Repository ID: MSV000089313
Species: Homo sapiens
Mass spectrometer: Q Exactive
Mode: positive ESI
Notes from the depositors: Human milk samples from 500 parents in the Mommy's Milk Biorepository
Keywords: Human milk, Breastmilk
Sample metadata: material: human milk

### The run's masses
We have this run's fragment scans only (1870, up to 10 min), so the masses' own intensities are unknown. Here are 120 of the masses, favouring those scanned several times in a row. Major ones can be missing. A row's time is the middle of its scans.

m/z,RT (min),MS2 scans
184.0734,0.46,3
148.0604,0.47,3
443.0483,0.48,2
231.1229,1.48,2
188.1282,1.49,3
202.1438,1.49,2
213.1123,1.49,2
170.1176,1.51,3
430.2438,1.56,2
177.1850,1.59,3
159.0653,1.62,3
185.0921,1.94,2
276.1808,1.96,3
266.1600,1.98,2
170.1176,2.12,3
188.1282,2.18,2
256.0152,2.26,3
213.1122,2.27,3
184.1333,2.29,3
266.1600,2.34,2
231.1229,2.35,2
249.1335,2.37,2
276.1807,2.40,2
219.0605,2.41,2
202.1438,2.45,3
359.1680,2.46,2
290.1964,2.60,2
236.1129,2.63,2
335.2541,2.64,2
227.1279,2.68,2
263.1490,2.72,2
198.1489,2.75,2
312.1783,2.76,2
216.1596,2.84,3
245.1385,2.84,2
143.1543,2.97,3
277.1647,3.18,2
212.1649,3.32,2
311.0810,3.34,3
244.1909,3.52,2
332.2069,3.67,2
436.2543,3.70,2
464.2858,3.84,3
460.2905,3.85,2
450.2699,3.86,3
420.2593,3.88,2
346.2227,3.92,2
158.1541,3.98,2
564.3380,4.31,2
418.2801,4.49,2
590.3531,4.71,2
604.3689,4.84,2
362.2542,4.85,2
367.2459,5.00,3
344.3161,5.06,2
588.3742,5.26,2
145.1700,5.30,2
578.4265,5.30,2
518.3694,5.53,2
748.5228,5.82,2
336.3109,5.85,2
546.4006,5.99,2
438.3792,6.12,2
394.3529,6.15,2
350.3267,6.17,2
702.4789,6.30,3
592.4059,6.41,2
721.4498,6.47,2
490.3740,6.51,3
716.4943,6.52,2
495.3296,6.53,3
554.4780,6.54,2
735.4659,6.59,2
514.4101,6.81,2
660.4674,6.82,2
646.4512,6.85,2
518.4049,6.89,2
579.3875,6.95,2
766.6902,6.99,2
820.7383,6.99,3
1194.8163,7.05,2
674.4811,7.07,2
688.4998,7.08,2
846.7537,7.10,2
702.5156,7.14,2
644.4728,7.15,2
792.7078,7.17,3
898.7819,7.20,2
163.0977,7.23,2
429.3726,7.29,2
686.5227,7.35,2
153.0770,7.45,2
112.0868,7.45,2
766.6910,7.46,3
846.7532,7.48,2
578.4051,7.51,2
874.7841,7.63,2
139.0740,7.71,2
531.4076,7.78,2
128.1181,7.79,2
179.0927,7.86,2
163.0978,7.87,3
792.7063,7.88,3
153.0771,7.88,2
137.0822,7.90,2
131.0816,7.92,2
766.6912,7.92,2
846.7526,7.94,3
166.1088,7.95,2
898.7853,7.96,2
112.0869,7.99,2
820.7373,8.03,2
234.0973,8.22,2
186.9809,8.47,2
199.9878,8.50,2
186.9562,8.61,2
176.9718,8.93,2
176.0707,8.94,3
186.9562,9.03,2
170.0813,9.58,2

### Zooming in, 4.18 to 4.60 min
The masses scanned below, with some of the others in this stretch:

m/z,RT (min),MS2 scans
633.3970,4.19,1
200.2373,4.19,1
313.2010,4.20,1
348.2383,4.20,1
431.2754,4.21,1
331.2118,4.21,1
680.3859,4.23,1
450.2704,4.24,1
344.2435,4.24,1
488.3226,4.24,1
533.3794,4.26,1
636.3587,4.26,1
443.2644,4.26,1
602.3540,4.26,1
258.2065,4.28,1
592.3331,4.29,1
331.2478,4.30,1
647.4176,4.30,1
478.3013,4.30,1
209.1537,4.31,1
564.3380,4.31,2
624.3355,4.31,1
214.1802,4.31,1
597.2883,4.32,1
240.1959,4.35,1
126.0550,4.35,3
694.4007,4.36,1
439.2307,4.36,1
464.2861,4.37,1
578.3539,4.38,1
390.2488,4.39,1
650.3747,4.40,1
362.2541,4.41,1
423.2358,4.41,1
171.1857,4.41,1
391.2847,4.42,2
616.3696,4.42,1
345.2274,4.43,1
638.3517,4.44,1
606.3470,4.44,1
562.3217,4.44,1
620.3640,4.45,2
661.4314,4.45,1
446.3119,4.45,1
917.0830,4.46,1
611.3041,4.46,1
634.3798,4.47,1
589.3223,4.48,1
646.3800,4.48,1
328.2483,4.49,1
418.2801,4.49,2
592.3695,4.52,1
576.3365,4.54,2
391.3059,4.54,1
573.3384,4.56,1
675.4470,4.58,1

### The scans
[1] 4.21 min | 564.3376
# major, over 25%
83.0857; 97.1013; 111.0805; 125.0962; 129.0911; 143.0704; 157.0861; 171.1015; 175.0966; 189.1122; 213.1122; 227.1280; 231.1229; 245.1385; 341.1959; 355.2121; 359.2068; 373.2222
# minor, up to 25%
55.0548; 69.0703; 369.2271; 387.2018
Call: Tentative composition C27H50NO11+.
Peak formulas, by exact mass:
- m/z 387.2018 C19H31O8+
- m/z 373.2222 C19H33O7+
- m/z 369.2271 C20H33O6+
- m/z 359.2068 C18H31O7+
- m/z 355.2121 C19H31O6+
- m/z 341.1959 C18H29O6+
- m/z 245.1385 C12H21O5+
- m/z 231.1229 C11H19O5+
- m/z 227.1280 C12H19O4+
- m/z 213.1122 C11H17O4+
- m/z 189.1122 C9H17O4+
- m/z 175.0966 C8H15O4+
- m/z 171.1015 C9H15O3+
- m/z 157.0861 C8H13O3+
- m/z 143.0704 C7H11O3+
- m/z 129.0911 C7H13O2+
- m/z 125.0962 C8H13O+
- m/z 111.0805 C7H11O+
- m/z 97.1013 C7H13+
- m/z 83.0857 C6H11+
- m/z 69.0703 C5H9+
- m/z 55.0548 C4H7+

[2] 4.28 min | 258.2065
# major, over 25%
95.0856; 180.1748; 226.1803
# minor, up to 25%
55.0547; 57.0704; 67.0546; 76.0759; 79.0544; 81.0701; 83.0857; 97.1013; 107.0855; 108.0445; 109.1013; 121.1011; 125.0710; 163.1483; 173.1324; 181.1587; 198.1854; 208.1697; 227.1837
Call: Likely formula C14H27NO3 ([M+H]+, ion C14H28NO3+). Class: Fatty Acyls.
Peak formulas, by exact mass:
- m/z 226.1803 C13H24NO2+ (loss of CH4O)
- m/z 208.1697 C13H22NO+
- m/z 198.1854 C12H24NO+ (loss of C2H4O2)
- m/z 181.1587 C12H21O+ (loss of C2H7NO2)
- m/z 180.1748 C12H22N+ (loss of C2H6O3)
- m/z 173.1324 C13H17+
- m/z 163.1483 C12H19+
- m/z 121.1011 C9H13+
- m/z 109.1013 C8H13+
- m/z 108.0445 C6H6NO+
- m/z 107.0855 C8H11+
- m/z 97.1013 C7H13+
- m/z 95.0856 C7H11+
- m/z 83.0857 C6H11+
- m/z 81.0701 C6H9+
- m/z 79.0544 C6H7+
- m/z 76.0759 C3H10NO+
- m/z 67.0546 C5H7+
- m/z 57.0704 C4H9+
- m/z 55.0547 C4H7+
Chance of each structure for C14H27NO3 [M+H]+:
- COC(=O)CCCCCCCCCCCC(N)=O (in silico): 9%
- 14-amino-14-oxotetradecanoic acid, NC(=O)CCCCCCCCCCCCC(=O)O (in silico): 3%
- something else: 88%

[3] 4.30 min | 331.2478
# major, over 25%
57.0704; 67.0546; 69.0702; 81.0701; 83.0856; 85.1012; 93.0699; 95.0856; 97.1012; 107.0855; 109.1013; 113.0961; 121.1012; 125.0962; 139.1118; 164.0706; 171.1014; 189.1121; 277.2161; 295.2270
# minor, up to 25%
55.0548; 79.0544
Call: Likely formula C18H34O5 ([M+H]+, ion C18H35O5+).
Peak formulas, by exact mass:
- m/z 295.2270 C18H31O3+ (loss of 2 H2O)
- m/z 277.2161 C18H29O2+ (loss of 3 H2O)
- m/z 189.1121 C9H17O4+
- m/z 171.1014 C9H15O3+
- m/z 139.1118 C9H15O+
- m/z 125.0962 C8H13O+
- m/z 121.1012 C9H13+
- m/z 113.0961 C7H13O+
- m/z 109.1013 C8H13+
- m/z 107.0855 C8H11+
- m/z 97.1012 C7H13+
- m/z 95.0856 C7H11+
- m/z 93.0699 C7H9+
- m/z 85.1012 C6H13+
- m/z 83.0856 C6H11+
- m/z 81.0701 C6H9+
- m/z 79.0544 C6H7+
- m/z 69.0702 C5H9+
- m/z 67.0546 C5H7+
- m/z 57.0704 C4H9+
- m/z 55.0548 C4H7+

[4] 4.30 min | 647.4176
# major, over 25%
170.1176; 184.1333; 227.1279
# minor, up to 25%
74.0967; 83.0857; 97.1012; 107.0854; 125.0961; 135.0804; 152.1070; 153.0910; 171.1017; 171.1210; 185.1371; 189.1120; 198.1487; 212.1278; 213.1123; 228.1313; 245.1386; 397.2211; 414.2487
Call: Small ions: 171.1017 C9H15O3+, 170.1176 C9H16NO2+, 152.1070 C9H14NO+, 135.0804 C9H11O+, 125.0961 C8H13O+, 107.0854 C8H11+, 97.1012 C7H13+, 83.0857 C6H11+, 74.0967 C4H12N+.

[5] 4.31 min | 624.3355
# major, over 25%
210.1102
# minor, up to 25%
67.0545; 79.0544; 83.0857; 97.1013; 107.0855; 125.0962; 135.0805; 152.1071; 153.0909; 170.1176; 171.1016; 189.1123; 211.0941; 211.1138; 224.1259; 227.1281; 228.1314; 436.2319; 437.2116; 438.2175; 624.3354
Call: Likely formula C30H51NO11 ([M+Na]+, ion C30H51NNaO11+).
Peak formulas, by exact mass:
- m/z 624.3354 precursor
- m/z 227.1281 C12H19O4+
- m/z 224.1259 C10H19NNaO3+
- m/z 211.0941 C9H16NaO4+
- m/z 210.1102 C9H17NNaO3+
- m/z 189.1123 C9H17O4+
- m/z 170.1176 C9H16NO2+
- m/z 135.0805 C9H11O+
- m/z 125.0962 C8H13O+
- m/z 107.0855 C8H11+
- m/z 97.1013 C7H13+
- m/z 83.0857 C6H11+

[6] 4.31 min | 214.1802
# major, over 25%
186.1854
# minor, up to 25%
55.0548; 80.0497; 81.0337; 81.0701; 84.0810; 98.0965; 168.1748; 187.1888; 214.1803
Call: Ion formula C12H24NO2+; adduct and structure open.
Peak formulas, by exact mass:
- m/z 214.1803 precursor
- m/z 186.1854 C11H24NO+ (loss of CO)
- m/z 168.1748 C11H22N+ (loss of CH2O2)
- m/z 81.0701 C6H9+
- m/z 80.0497 C5H6N+

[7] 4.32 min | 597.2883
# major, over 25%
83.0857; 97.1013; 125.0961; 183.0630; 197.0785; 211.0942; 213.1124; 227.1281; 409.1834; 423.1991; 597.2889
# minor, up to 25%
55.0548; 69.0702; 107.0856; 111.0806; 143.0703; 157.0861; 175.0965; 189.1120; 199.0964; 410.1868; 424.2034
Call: Tentative composition C28H46NaO12+.
Peak formulas, by exact mass:
- m/z 597.2889 precursor
- m/z 423.1991 C20H32NaO8+
- m/z 409.1834 C19H30NaO8+
- m/z 227.1281 C12H19O4+
- m/z 213.1124 C11H17O4+
- m/z 211.0942 C9H16NaO4+
- m/z 199.0964 C10H15O4+
- m/z 197.0785 C8H14NaO4+
- m/z 189.1120 C9H17O4+
- m/z 183.0630 C7H12NaO4+
- m/z 175.0965 C8H15O4+
- m/z 157.0861 C8H13O3+
- m/z 143.0703 C7H11O3+
- m/z 125.0961 C8H13O+
- m/z 111.0806 C7H11O+
- m/z 107.0856 C8H11+
- m/z 97.1013 C7H13+
- m/z 83.0857 C6H11+
- m/z 69.0702 C5H9+
- m/z 55.0548 C4H7+

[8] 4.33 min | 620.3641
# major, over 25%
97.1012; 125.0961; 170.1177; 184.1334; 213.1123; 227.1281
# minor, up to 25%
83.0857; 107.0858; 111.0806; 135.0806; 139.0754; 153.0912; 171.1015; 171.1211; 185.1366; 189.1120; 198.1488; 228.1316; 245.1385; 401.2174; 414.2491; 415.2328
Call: Tentative composition C30H54NO12+.
Peak formulas, by exact mass:
- m/z 415.2328 C21H35O8+
- m/z 414.2491 C21H36NO7+
- m/z 401.2174 C20H33O8+
- m/z 245.1385 C12H21O5+
- m/z 227.1281 C12H19O4+
- m/z 213.1123 C11H17O4+
- m/z 198.1488 C11H20NO2+
- m/z 189.1120 C9H17O4+
- m/z 184.1334 C10H18NO2+
- m/z 171.1015 C9H15O3+
- m/z 170.1177 C9H16NO2+
- m/z 153.0912 C9H13O2+
- m/z 139.0754 C8H11O2+
- m/z 135.0806 C9H11O+
- m/z 125.0961 C8H13O+
- m/z 111.0806 C7H11O+
- m/z 107.0858 C8H11+
- m/z 97.1012 C7H13+
- m/z 83.0857 C6H11+

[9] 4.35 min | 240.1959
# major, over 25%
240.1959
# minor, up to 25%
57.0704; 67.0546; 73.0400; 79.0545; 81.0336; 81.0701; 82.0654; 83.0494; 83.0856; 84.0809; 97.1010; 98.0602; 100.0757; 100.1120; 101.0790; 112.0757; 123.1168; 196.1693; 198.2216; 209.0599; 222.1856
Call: Ion formula C14H26NO2+; adduct and structure open.
Peak formulas, by exact mass:
- m/z 240.1959 precursor
- m/z 222.1856 C14H24NO+ (loss of H2O)
- m/z 196.1693 C12H22NO+ (loss of C2H4O)
- m/z 123.1168 C9H15+
- m/z 112.0757 C6H10NO+
- m/z 100.1120 C6H14N+
- m/z 100.0757 C5H10NO+
- m/z 84.0809 C5H10N+
- m/z 83.0856 C6H11+
- m/z 81.0701 C6H9+
- m/z 81.0336 C5H5O+

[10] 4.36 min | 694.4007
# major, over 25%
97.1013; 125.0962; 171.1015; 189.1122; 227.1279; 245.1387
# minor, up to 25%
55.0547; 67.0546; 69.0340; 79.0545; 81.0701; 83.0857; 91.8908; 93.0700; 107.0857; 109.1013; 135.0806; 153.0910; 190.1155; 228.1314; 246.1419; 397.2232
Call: Likely formula C33H56O14 ([M+NH4]+, ion C33H60NO14+).
Peak formulas, by exact mass:
- m/z 397.2232 C21H33O7+
- m/z 245.1387 C12H21O5+
- m/z 227.1279 C12H19O4+
- m/z 189.1122 C9H17O4+
- m/z 171.1015 C9H15O3+
- m/z 153.0910 C9H13O2+
- m/z 135.0806 C9H11O+
- m/z 125.0962 C8H13O+
- m/z 109.1013 C8H13+
- m/z 107.0857 C8H11+
- m/z 97.1013 C7H13+
- m/z 93.0700 C7H9+
- m/z 83.0857 C6H11+
- m/z 81.0701 C6H9+
- m/z 79.0545 C6H7+
- m/z 69.0340 C4H5O+
- m/z 67.0546 C5H7+
- m/z 55.0547 C4H7+

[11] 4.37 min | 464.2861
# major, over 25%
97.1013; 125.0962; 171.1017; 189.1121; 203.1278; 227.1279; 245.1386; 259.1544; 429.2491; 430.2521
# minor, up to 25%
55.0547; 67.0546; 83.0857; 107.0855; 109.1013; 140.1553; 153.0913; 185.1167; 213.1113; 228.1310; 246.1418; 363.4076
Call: Likely formula C22H38O9 ([M+NH4]+, ion C22H42NO9+).
Peak formulas, by exact mass:
- m/z 429.2491 C22H37O8+ (loss of H2O + NH3)
- m/z 259.1544 C13H23O5+
- m/z 245.1386 C12H21O5+
- m/z 227.1279 C12H19O4+
- m/z 213.1113 C11H17O4+
- m/z 203.1278 C10H19O4+
- m/z 189.1121 C9H17O4+
- m/z 185.1167 C10H17O3+
- m/z 171.1017 C9H15O3+
- m/z 153.0913 C9H13O2+
- m/z 125.0962 C8H13O+
- m/z 109.1013 C8H13+
- m/z 107.0855 C8H11+
- m/z 97.1013 C7H13+
- m/z 83.0857 C6H11+
- m/z 67.0546 C5H7+
- m/z 55.0547 C4H7+
Chance of each structure for C22H38O9 [M+NH4]+:
- COC(=O)CCCCCCCC(=O)OCC(O)COC(=O)CCCCCCCC(=O)O (in silico): 5%
- COC(=O)CCCCCCCC(=O)OC(CO)COC(=O)CCCCCCCC(=O)O (in silico): 4%
- COC(=O)CCCCCCCC(=O)OCC(CO)OC(=O)CCCCCCCC(=O)O (in silico): 4%
- something else: 87%

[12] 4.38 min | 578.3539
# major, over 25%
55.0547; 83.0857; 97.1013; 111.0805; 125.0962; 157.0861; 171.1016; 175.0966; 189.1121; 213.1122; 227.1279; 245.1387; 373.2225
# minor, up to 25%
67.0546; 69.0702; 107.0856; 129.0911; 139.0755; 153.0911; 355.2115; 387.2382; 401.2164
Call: Tentative composition C28H52NO11+.
Peak formulas, by exact mass:
- m/z 401.2164 C20H33O8+
- m/z 387.2382 C20H35O7+
- m/z 373.2225 C19H33O7+
- m/z 355.2115 C19H31O6+
- m/z 245.1387 C12H21O5+
- m/z 227.1279 C12H19O4+
- m/z 213.1122 C11H17O4+
- m/z 189.1121 C9H17O4+
- m/z 175.0966 C8H15O4+
- m/z 171.1016 C9H15O3+
- m/z 157.0861 C8H13O3+
- m/z 153.0911 C9H13O2+
- m/z 139.0755 C8H11O2+
- m/z 129.0911 C7H13O2+
- m/z 125.0962 C8H13O+
- m/z 111.0805 C7H11O+
- m/z 107.0856 C8H11+
- m/z 97.1013 C7H13+
- m/z 83.0857 C6H11+
- m/z 69.0702 C5H9+
- m/z 67.0546 C5H7+
- m/z 55.0547 C4H7+

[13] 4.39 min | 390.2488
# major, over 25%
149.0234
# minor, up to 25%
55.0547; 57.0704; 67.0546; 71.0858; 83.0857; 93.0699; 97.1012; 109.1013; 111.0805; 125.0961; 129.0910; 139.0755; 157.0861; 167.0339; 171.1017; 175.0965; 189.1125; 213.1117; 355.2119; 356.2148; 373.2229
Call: Likely formula C19H32O7 ([M+NH4]+, ion C19H36NO7+).
Peak formulas, by exact mass:
- m/z 373.2229 C19H33O7+ (loss of NH3)
- m/z 355.2119 C19H31O6+ (loss of H2O + NH3)
- m/z 213.1117 C11H17O4+
- m/z 189.1125 C9H17O4+
- m/z 175.0965 C8H15O4+
- m/z 167.0339 C8H7O4+
- m/z 157.0861 C8H13O3+
- m/z 149.0234 C8H5O3+
- m/z 129.0910 C7H13O2+
- m/z 125.0961 C8H13O+
- m/z 111.0805 C7H11O+
- m/z 97.1012 C7H13+
- m/z 83.0857 C6H11+
- m/z 71.0858 C5H11+
- m/z 57.0704 C4H9+

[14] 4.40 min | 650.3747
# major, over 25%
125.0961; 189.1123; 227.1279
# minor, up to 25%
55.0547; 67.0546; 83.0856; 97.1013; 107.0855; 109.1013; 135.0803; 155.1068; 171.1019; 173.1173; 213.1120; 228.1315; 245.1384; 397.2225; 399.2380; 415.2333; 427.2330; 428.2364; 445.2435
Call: Tentative composition C31H56NO13+.
Peak formulas, by exact mass:
- m/z 445.2435 C22H37O9+
- m/z 427.2330 C22H35O8+
- m/z 415.2333 C21H35O8+
- m/z 399.2380 C21H35O7+
- m/z 397.2225 C21H33O7+
- m/z 245.1384 C12H21O5+
- m/z 227.1279 C12H19O4+
- m/z 213.1120 C11H17O4+
- m/z 189.1123 C9H17O4+
- m/z 173.1173 C9H17O3+
- m/z 171.1019 C9H15O3+
- m/z 155.1068 C9H15O2+
- m/z 135.0803 C9H11O+
- m/z 125.0961 C8H13O+
- m/z 109.1013 C8H13+
- m/z 107.0855 C8H11+
- m/z 97.1013 C7H13+
- m/z 83.0856 C6H11+
- m/z 67.0546 C5H7+
- m/z 55.0547 C4H7+

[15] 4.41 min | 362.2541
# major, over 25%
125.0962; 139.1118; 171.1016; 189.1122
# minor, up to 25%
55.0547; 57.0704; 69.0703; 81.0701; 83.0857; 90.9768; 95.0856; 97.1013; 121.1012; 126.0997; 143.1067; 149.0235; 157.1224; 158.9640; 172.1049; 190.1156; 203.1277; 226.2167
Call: Likely formula C18H32O6 ([M+NH4]+, ion C18H36NO6+). Class: Fatty Acyls.
Peak formulas, by exact mass:
- m/z 203.1277 C10H19O4+
- m/z 189.1122 C9H17O4+
- m/z 171.1016 C9H15O3+
- m/z 157.1224 C9H17O2+
- m/z 149.0235 C8H5O3+
- m/z 143.1067 C8H15O2+
- m/z 139.1118 C9H15O+
- m/z 125.0962 C8H13O+
- m/z 121.1012 C9H13+
- m/z 97.1013 C7H13+
- m/z 95.0856 C7H11+
- m/z 83.0857 C6H11+
- m/z 81.0701 C6H9+
- m/z 57.0704 C4H9+
- m/z 55.0547 C4H7+

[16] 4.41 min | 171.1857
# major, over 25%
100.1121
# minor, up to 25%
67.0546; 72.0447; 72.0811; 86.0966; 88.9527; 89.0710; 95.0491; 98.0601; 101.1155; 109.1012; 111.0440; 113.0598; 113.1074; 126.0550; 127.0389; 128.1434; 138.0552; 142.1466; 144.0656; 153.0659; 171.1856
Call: Likely formula C10H22N2 ([M+H]+, ion C10H23N2+).
Peak formulas, by exact mass:
- m/z 171.1856 precursor
- m/z 128.1434 C8H18N+ (loss of C2H5N)
- m/z 100.1121 C6H14N+ (loss of C4H9N)
- m/z 72.0811 C4H10N+ (loss of C6H13N)

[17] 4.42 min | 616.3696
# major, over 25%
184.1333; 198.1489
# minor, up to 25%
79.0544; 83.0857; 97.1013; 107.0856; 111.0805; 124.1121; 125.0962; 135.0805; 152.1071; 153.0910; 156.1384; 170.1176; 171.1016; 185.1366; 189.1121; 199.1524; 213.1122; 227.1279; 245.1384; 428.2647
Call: Tentative composition C31H54NO11+. Another ion of the same compound would help confirm this.
Peak formulas, by exact mass:
- m/z 227.1279 C12H19O4+
- m/z 198.1489 C11H20NO2+
- m/z 189.1121 C9H17O4+
- m/z 184.1333 C10H18NO2+
- m/z 171.1016 C9H15O3+
- m/z 170.1176 C9H16NO2+
- m/z 156.1384 C9H18NO+
- m/z 153.0910 C9H13O2+
- m/z 152.1071 C9H14NO+
- m/z 135.0805 C9H11O+
- m/z 125.0962 C8H13O+
- m/z 124.1121 C8H14N+
- m/z 107.0856 C8H11+
- m/z 97.1013 C7H13+
- m/z 83.0857 C6H11+

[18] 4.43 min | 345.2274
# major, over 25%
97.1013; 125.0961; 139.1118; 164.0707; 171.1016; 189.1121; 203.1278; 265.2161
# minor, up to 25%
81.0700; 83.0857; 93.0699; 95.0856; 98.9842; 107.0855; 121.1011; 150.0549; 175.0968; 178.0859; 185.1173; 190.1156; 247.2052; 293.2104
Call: Comes out with scan 15, and the two masses fit one molecule, C18H32O6, as [M+NH4]+ there and [M+H]+ here. The ion is then C18H33O6+.
Peak formulas, by exact mass:
- m/z 265.2161 C17H29O2+ (loss of CH4O4)
- m/z 247.2052 C17H27O+
- m/z 203.1278 C10H19O4+
- m/z 189.1121 C9H17O4+
- m/z 185.1173 C10H17O3+
- m/z 175.0968 C8H15O4+
- m/z 171.1016 C9H15O3+
- m/z 139.1118 C9H15O+
- m/z 125.0961 C8H13O+
- m/z 121.1011 C9H13+
- m/z 107.0855 C8H11+
- m/z 97.1013 C7H13+
- m/z 95.0856 C7H11+
- m/z 93.0699 C7H9+
- m/z 83.0857 C6H11+
- m/z 81.0700 C6H9+
Chance of each structure for C18H32O6 [M+H]+:
- O=C(O)CCCCCCCCOC(=O)CCCCCCCC(=O)O (in silico): 10%
- CCCCCCC(CC(=O)O)OC(=O)CCCCCCCC(=O)O (in silico): 3%
- something else: 87%

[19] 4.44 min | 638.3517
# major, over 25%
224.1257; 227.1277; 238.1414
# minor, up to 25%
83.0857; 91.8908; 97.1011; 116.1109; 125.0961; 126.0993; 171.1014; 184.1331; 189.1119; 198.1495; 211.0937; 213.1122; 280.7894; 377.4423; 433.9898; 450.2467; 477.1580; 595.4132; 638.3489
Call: Small ions: 171.1014 C9H15O3+, 125.0961 C8H13O+, 97.1011 C7H13+, 83.0857 C6H11+.

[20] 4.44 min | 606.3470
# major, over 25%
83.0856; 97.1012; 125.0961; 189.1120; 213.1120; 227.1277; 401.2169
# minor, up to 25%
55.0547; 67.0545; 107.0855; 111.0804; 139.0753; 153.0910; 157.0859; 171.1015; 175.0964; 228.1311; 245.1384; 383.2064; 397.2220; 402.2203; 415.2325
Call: Tentative composition C29H52NO12+.
Peak formulas, by exact mass:
- m/z 415.2325 C21H35O8+
- m/z 401.2169 C20H33O8+
- m/z 397.2220 C21H33O7+
- m/z 383.2064 C20H31O7+
- m/z 245.1384 C12H21O5+
- m/z 227.1277 C12H19O4+
- m/z 213.1120 C11H17O4+
- m/z 189.1120 C9H17O4+
- m/z 175.0964 C8H15O4+
- m/z 171.1015 C9H15O3+
- m/z 157.0859 C8H13O3+
- m/z 153.0910 C9H13O2+
- m/z 139.0753 C8H11O2+
- m/z 125.0961 C8H13O+
- m/z 111.0804 C7H11O+
- m/z 107.0855 C8H11+
- m/z 97.1012 C7H13+
- m/z 83.0856 C6H11+
- m/z 67.0545 C5H7+
- m/z 55.0547 C4H7+

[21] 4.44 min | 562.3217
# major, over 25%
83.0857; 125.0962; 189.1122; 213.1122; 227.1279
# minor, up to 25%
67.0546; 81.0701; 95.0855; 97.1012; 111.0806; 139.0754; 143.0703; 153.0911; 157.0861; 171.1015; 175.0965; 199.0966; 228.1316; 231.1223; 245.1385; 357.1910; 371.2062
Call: Candidate ion formulas, none certain: C27H48NO11+ 0.68. Assuming C27H48NO11+: peaks explained: 371.2062 C19H31O7+, 357.1910 C18H29O7+, 245.1385 C12H21O5+, 231.1223 C11H19O5+, 227.1279 C12H19O4+, 213.1122 C11H17O4+, 199.0966 C10H15O4+, 189.1122 C9H17O4+, 175.0965 C8H15O4+, 171.1015 C9H15O3+, 157.0861 C8H13O3+, 153.0911 C9H13O2+, 143.0703 C7H11O3+, 139.0754 C8H11O2+, 125.0962 C8H13O+, 111.0806 C7H11O+, 97.1012 C7H13+, 95.0855 C7H11+, 83.0857 C6H11+, 81.0701 C6H9+, 67.0546 C5H7+.

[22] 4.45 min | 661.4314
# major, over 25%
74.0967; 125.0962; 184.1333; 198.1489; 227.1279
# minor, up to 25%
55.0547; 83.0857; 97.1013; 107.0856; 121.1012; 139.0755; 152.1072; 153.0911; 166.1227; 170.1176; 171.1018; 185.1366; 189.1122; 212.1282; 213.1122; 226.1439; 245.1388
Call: Small ions: 171.1018 C9H15O3+, 170.1176 C9H16NO2+, 166.1227 C10H16NO+, 152.1072 C9H14NO+, 139.0755 C8H11O2+, 125.0962 C8H13O+, 121.1012 C9H13+, 107.0856 C8H11+, 97.1013 C7H13+, 83.0857 C6H11+, 74.0967 C4H12N+, 55.0547 C4H7+.

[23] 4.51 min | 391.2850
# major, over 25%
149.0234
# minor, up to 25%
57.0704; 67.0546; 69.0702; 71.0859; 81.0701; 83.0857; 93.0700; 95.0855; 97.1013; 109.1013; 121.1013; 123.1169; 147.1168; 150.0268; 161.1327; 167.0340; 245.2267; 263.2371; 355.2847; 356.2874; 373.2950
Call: Tentatively 2-(14-methylpentadecoxycarbonyl)benzoic acid, CC(C)CCCCCCCCCCCCCOC(=O)c1ccccc1C(=O)O or a related isomer (C24H38O4, [M+H]+).
Peak formulas, by exact mass:
- m/z 263.2371 C18H31O+
- m/z 245.2267 C18H29+
- m/z 167.0340 C8H7O4+
- m/z 161.1327 C12H17+
- m/z 149.0234 C8H5O3+
- m/z 147.1168 C11H15+
- m/z 123.1169 C9H15+
- m/z 121.1013 C9H13+
- m/z 109.1013 C8H13+
- m/z 97.1013 C7H13+
- m/z 95.0855 C7H11+
- m/z 93.0700 C7H9+
- m/z 83.0857 C6H11+
- m/z 81.0701 C6H9+
- m/z 71.0859 C5H11+
- m/z 69.0702 C5H9+
- m/z 67.0546 C5H7+
- m/z 57.0704 C4H9+

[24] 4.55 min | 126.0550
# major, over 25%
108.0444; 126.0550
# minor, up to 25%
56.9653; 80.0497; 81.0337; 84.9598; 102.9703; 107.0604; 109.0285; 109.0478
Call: Likely formula C6H7NO2 ([M+H]+, ion C6H8NO2+). Class: Phenols.
Peak formulas, by exact mass:
- m/z 126.0550 precursor
- m/z 108.0444 C6H6NO+ (loss of H2O)
- m/z 81.0337 C5H5O+ (loss of CH3NO)
- m/z 80.0497 C5H6N+ (loss of CH2O2)
Chance of each structure for C6H7NO2 [M+H]+:
- 4-aminobenzene-1,3-diol, Nc1ccc(O)cc1O: 11%
- 4-Aminocatechol, Nc1ccc(O)c(O)c1: 11%
- 3-aminobenzene-1,2-diol, Nc1cccc(O)c1O: 7%
- 2-aminobenzene-1,3-diol, Nc1c(O)cccc1O: 5%
- aminohydroquinone, Nc1cc(O)ccc1O: 4%
- something else: 62%

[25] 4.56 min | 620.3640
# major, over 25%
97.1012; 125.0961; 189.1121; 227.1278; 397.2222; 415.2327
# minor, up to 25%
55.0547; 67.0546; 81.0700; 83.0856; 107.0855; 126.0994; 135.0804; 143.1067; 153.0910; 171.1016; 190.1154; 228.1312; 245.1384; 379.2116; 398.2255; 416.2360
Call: Tentative composition C30H54NO12+.
Peak formulas, by exact mass:
- m/z 415.2327 C21H35O8+
- m/z 397.2222 C21H33O7+
- m/z 245.1384 C12H21O5+
- m/z 227.1278 C12H19O4+
- m/z 189.1121 C9H17O4+
- m/z 171.1016 C9H15O3+
- m/z 153.0910 C9H13O2+
- m/z 125.0961 C8H13O+
- m/z 107.0855 C8H11+
- m/z 97.1012 C7H13+
- m/z 83.0856 C6H11+
- m/z 55.0547 C4H7+

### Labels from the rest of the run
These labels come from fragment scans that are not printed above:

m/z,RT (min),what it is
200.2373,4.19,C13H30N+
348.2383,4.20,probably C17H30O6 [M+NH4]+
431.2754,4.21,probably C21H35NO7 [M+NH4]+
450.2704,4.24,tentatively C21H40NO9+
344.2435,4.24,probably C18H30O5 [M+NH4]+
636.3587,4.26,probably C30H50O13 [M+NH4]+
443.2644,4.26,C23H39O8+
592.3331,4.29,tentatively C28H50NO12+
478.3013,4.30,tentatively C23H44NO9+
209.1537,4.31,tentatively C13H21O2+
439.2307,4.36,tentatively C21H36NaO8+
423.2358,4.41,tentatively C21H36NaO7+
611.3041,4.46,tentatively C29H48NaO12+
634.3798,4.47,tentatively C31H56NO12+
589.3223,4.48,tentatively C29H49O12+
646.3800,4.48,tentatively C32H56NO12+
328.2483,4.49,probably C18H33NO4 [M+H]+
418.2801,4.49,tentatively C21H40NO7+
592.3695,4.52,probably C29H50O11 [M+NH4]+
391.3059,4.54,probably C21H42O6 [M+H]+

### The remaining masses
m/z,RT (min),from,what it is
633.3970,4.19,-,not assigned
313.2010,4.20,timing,probably [M+H-H2O]+ of the molecule that gives 348.2383 (C17H30O6)
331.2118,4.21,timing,probably [M+H]+ of the molecule that gives 348.2383 (C17H30O6)
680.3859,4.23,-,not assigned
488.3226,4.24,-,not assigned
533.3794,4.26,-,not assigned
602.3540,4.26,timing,probably [M+H]+ of the molecule that gives 624.3355 (C30H51NO11)
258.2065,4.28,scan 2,probably C14H27NO3 [M+H]+
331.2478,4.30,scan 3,probably C18H34O5 [M+H]+
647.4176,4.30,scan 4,not assigned
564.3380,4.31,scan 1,tentatively C27H50NO11+
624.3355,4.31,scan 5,probably C30H51NO11 [M+Na]+
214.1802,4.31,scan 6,C12H24NO2+
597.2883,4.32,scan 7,tentatively C28H46NaO12+
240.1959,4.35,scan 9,C14H26NO2+
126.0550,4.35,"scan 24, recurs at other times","probably C6H7NO2 [M+H]+ (perhaps background, or a peak's tail)"
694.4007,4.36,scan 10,probably C33H56O14 [M+NH4]+
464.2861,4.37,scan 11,probably C22H38O9 [M+NH4]+
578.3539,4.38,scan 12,tentatively C28H52NO11+
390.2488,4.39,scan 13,probably C19H32O7 [M+NH4]+
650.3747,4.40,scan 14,tentatively C31H56NO13+
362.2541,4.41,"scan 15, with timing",probably [M+NH4]+ of the molecule that gives 345.2274 (C18H32O6)
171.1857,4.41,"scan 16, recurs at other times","probably C10H22N2 [M+H]+ (perhaps background, or a peak's tail)"
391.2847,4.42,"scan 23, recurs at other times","tentatively 2-(14-methylpentadecoxycarbonyl)benzoic acid or an isomer, C24H38O4 [M+H]+ (perhaps background, or a peak's tail)"
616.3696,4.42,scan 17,tentatively C31H54NO11+
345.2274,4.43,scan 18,probably C18H32O6 [M+H]+
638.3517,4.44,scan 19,not assigned
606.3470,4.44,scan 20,tentatively C29H52NO12+
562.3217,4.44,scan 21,not assigned
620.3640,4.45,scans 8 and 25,tentatively C30H54NO12+
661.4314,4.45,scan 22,not assigned
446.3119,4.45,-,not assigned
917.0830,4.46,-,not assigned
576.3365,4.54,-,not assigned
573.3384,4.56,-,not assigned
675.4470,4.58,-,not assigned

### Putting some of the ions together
- At 4.20 min, 3 masses probably come from one molecule, C17H30O6: 348.2383 [M+NH4]+, 331.2118 [M+H]+ and 313.2010 [M+H-H2O]+.
- At 4.31 min, 2 masses probably come from one molecule, C30H51NO11: 624.3355 [M+Na]+ and 602.3540 [M+H]+.
- At 4.43 min, 2 masses probably come from one molecule, C18H32O6: 345.2274 [M+H]+ and 362.2541 [M+NH4]+.